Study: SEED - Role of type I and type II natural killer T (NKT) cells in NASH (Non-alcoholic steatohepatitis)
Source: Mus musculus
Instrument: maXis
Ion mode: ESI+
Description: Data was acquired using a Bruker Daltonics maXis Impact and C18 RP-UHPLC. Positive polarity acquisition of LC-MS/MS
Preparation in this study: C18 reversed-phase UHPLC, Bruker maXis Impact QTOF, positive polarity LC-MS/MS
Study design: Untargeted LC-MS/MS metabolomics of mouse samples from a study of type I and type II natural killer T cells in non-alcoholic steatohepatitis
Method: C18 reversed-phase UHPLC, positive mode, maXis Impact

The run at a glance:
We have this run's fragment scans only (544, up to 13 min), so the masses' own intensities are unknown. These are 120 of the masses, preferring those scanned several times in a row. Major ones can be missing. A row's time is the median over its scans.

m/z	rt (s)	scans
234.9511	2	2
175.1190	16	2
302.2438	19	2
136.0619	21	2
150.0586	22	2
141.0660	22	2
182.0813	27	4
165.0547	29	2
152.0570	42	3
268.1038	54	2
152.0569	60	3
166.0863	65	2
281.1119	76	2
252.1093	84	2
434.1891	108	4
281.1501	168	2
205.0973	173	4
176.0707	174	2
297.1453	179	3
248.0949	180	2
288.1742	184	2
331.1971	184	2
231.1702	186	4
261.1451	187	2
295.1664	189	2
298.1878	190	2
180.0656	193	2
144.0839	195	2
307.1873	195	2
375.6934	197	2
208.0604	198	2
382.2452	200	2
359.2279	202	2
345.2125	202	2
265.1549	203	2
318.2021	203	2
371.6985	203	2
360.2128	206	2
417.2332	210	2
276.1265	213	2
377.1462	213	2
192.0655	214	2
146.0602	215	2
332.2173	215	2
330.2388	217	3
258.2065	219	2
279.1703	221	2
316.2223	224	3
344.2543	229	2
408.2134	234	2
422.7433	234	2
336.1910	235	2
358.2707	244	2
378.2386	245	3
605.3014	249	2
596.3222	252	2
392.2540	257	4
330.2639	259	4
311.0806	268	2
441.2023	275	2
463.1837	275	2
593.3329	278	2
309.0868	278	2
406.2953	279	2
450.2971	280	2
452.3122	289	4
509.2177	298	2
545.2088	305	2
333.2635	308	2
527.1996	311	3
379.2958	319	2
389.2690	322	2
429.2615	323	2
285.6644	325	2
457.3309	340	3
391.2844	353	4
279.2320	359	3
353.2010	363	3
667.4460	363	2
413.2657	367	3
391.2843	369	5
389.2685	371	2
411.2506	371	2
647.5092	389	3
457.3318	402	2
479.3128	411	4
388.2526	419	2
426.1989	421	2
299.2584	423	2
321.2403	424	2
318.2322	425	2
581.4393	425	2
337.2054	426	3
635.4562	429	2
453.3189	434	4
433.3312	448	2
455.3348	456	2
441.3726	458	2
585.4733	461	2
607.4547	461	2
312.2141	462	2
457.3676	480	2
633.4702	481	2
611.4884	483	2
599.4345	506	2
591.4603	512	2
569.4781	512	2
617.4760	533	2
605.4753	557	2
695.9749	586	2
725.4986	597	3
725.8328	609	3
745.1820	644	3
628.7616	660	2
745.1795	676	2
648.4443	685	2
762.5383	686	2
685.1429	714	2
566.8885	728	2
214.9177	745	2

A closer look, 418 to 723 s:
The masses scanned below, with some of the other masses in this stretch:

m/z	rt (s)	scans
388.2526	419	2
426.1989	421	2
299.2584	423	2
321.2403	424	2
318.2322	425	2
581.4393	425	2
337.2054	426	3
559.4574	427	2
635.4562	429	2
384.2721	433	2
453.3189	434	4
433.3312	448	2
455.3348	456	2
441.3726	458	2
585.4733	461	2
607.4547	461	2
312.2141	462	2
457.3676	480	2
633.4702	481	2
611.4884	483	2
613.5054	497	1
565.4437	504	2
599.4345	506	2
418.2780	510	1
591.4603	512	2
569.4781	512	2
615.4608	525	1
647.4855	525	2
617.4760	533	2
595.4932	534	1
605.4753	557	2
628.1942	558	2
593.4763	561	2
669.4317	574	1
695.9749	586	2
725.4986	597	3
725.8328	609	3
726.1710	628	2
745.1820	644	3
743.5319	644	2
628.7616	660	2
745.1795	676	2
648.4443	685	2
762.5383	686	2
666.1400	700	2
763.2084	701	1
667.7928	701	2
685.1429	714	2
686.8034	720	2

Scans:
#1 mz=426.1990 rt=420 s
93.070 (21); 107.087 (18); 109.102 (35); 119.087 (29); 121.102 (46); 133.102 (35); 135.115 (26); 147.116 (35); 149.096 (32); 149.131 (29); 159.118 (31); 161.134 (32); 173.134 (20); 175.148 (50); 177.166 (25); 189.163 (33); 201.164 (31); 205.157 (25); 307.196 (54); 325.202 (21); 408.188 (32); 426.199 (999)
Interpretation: Neutral losses: H2O to 408.188. Low-mass fragments fit 159.118 C12H15+, 149.096 C10H13O+, 133.102 C10H13+, 109.102 C8H13+, 93.070 C7H9+.

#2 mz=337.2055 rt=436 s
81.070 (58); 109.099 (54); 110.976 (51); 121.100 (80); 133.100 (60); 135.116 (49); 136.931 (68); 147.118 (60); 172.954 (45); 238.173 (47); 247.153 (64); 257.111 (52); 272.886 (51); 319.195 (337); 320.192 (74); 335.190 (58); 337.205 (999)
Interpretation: Neutral losses: H2O to 319.195. Low-mass fragments fit 81.070 C6H9+.

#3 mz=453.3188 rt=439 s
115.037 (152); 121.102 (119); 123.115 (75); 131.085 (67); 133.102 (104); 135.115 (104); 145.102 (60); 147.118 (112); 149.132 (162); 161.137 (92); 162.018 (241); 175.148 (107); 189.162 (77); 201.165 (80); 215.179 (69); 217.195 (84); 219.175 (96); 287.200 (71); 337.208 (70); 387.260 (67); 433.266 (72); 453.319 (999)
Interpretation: Ion C24H46NaO6+, likely [M+Na]+ of C24H46O6; structure open. A better scan would help confirm this.

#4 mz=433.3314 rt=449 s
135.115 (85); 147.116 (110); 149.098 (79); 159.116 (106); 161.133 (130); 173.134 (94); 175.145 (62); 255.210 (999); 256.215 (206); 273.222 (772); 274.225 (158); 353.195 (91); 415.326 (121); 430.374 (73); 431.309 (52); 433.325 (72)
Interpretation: Tentative composition C27H45O4+. The call may need more than this one scan.

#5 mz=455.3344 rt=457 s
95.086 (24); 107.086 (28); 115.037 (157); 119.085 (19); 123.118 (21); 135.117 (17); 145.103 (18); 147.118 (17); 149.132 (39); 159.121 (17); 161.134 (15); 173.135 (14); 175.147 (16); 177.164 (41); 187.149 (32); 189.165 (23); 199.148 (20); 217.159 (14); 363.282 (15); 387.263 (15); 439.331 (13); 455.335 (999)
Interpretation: Ion C24H48NaO6+, likely [M+Na]+ of C24H48O6; structure open.

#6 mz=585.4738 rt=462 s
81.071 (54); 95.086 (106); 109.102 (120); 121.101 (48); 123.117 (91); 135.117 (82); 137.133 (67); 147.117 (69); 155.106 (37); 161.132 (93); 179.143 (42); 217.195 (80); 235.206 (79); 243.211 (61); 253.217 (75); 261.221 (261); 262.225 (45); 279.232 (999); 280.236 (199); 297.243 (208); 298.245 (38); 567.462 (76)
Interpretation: Tentative composition C34H65O7+.

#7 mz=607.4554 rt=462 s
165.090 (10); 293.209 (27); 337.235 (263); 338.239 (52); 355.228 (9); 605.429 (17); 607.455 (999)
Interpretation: Tentative composition C34H64NaO7+.

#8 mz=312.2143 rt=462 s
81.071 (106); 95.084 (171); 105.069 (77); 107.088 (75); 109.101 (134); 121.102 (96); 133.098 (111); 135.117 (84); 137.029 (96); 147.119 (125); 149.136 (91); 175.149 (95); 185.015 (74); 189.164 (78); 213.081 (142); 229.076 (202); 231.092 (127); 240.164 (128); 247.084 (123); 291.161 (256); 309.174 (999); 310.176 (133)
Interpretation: Low-mass fragments fit 109.101 C8H13+.

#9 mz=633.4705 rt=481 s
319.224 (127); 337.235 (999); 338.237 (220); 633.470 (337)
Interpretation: Ion C36H66NaO7+, likely [M+Na]+ of C36H66O7; structure open.
Possible structures for C36H66O7 [M+Na]+ (probability):
- 0.06 CCCCCC=CCC(O)C(O)CCCCCCCC(=O)OC(CCCCCCCC(=O)O)C(O)CC=CCCCCC (in silico)
- 0.03 CCCCCC=CCC(O)C(O)CCCCCCCC(=O)OC(CC=CCCCCC)C(O)CCCCCCCC(=O)O (in silico)
- 0.03 CCCCCCC(O)CC=CCCCCCCC(O)C(=O)OC(CCCCCCC=CCC(O)CCCCCC)C(=O)O (in silico)
- 0.88 other

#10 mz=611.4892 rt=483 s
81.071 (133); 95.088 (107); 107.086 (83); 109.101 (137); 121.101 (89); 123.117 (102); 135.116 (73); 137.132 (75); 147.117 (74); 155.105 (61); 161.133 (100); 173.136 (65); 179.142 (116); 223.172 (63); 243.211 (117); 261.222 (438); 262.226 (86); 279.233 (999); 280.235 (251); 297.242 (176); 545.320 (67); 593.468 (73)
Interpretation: Appears at about the same time as scan 9, and together they fit one molecule, C36H66O7, as [M+Na]+ there and [M+H]+ here. So this ion is probably C36H67O7+.

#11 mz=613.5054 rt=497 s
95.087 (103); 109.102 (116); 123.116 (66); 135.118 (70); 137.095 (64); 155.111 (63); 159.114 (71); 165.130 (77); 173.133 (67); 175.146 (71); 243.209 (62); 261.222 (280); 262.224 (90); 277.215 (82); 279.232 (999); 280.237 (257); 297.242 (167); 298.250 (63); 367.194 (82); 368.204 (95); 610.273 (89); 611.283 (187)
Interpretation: Low-mass fragments fit 173.133 C13H17+.

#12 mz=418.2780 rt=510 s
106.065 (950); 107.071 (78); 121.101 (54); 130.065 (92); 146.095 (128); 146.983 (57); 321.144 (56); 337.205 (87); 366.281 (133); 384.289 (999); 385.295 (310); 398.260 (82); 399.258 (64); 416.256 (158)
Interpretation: Low-mass fragments fit 130.065 C9H8N+, 121.101 C9H13+, 106.065 C7H8N+.

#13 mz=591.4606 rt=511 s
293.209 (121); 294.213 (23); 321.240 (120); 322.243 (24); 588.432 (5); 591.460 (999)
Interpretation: Tentative composition C34H64NaO6+.

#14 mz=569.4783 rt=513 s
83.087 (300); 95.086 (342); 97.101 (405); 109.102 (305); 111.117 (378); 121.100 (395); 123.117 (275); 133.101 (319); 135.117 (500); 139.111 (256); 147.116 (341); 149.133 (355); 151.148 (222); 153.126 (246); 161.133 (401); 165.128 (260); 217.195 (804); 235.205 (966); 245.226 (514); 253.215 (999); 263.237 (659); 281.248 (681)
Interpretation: Low-mass fragments fit 161.133 C12H17+, 149.133 C11H17+, 135.117 C10H15+, 111.117 C8H15+, 97.101 C7H13+.

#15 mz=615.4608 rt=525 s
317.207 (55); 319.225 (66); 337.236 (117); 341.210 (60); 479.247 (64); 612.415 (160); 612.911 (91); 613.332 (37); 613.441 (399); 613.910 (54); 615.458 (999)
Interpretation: Tentative composition C36H64NaO6+.

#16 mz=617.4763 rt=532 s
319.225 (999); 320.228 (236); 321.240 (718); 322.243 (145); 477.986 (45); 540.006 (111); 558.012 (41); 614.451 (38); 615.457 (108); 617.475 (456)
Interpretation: Ion C36H66NaO6+, likely [M+Na]+ of C36H66O6; structure open. A better scan would help confirm this.

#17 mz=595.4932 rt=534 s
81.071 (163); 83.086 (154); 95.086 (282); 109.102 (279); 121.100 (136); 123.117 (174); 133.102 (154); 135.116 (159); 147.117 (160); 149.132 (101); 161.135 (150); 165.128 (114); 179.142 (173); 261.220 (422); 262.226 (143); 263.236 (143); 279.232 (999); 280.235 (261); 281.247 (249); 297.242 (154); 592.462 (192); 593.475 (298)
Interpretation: Appears at about the same time as scan 16, and together they fit one molecule, C36H66O6, as [M+Na]+ there and [M+H]+ here. That would make the ion C36H67O6+.

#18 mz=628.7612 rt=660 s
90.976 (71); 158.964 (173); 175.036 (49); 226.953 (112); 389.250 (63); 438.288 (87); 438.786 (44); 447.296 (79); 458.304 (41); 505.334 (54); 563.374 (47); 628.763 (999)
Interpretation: Reads as inorganic or metal-containing ion.

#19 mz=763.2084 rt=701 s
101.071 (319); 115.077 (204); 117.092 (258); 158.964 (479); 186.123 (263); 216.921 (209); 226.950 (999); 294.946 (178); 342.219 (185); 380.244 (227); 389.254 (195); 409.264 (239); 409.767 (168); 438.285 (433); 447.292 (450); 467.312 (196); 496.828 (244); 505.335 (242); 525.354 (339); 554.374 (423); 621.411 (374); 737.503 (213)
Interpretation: Low-mass fragments fit 117.092 C6H13O2+, 101.071 C4H9N2O+.

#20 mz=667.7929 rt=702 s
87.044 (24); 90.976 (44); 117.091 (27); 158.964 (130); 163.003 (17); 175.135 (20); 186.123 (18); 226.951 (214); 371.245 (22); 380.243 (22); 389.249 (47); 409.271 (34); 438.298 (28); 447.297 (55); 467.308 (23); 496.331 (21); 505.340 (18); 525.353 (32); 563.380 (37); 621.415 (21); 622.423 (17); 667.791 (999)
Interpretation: Reads as inorganic or metal-containing ion. A better scan would help confirm this.

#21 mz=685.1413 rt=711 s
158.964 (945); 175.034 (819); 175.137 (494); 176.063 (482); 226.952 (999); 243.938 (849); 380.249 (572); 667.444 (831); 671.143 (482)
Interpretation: Reads as inorganic or metal-containing ion. A better scan would help confirm this.

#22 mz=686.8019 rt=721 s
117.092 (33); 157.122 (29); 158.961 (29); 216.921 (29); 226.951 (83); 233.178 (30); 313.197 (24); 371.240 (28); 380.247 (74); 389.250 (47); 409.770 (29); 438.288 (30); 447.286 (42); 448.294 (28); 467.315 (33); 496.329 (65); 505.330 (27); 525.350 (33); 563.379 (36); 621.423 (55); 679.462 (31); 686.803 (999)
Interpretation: Reads as inorganic or metal-containing ion. A better scan would help confirm this.

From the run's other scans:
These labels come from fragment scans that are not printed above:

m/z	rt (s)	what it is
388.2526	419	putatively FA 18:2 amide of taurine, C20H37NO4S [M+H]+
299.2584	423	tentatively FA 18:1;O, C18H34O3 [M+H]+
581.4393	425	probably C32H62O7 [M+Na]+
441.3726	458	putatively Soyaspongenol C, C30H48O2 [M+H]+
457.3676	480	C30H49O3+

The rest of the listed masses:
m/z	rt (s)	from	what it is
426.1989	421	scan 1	unlabelled
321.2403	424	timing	probably [M+Na]+ of the molecule that gives 299.2584 (tentatively FA 18:1;O)
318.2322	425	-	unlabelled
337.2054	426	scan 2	unlabelled
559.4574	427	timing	probably [M+H]+ of the molecule that gives 581.4393 (C32H62O7)
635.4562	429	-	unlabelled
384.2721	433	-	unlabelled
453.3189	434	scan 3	probably C24H46O6 [M+Na]+
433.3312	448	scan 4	tentatively C27H45O4+
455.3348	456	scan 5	probably C24H48O6 [M+Na]+
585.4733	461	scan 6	tentatively C34H65O7+
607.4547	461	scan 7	tentatively C34H64NaO7+
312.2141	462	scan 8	unlabelled
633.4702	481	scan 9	probably C36H66O7 [M+Na]+
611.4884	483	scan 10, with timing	probably [M+H]+ of the molecule that gives 633.4702 (C36H66O7)
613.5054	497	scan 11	unlabelled
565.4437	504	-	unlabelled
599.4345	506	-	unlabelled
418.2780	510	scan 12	unlabelled
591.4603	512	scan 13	tentatively C34H64NaO6+
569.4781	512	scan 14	unlabelled
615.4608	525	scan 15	tentatively C36H64NaO6+
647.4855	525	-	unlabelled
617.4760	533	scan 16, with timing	probably [M+Na]+ of the molecule that gives 595.4932 (C36H66O6)
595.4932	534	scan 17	probably C36H66O6 [M+H]+
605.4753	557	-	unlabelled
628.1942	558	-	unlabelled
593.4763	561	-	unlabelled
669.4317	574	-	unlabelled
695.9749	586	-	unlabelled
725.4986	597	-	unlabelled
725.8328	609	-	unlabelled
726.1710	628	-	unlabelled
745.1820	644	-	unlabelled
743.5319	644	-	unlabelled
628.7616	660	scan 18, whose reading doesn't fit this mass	unlabelled
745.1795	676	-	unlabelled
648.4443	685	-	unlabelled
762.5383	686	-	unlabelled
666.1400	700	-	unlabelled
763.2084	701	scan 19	unlabelled
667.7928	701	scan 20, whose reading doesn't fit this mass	unlabelled
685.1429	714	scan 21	probably an inorganic or metal-containing ion
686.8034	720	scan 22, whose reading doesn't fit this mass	unlabelled

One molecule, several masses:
- At 423 s, 2 masses probably come from one molecule, tentatively FA 18:1;O (C18H34O3): 299.2584 [M+H]+ and 321.2403 [M+Na]+.
- At 425 s, 2 masses probably come from one molecule, C32H62O7: 581.4393 [M+Na]+ and 559.4574 [M+H]+.
- At 481 s, 2 masses probably come from one molecule, C36H66O7: 633.4702 [M+Na]+ and 611.4884 [M+H]+.
- At 534 s, 2 masses probably come from one molecule, C36H66O6: 595.4932 [M+H]+ and 617.4760 [M+Na]+.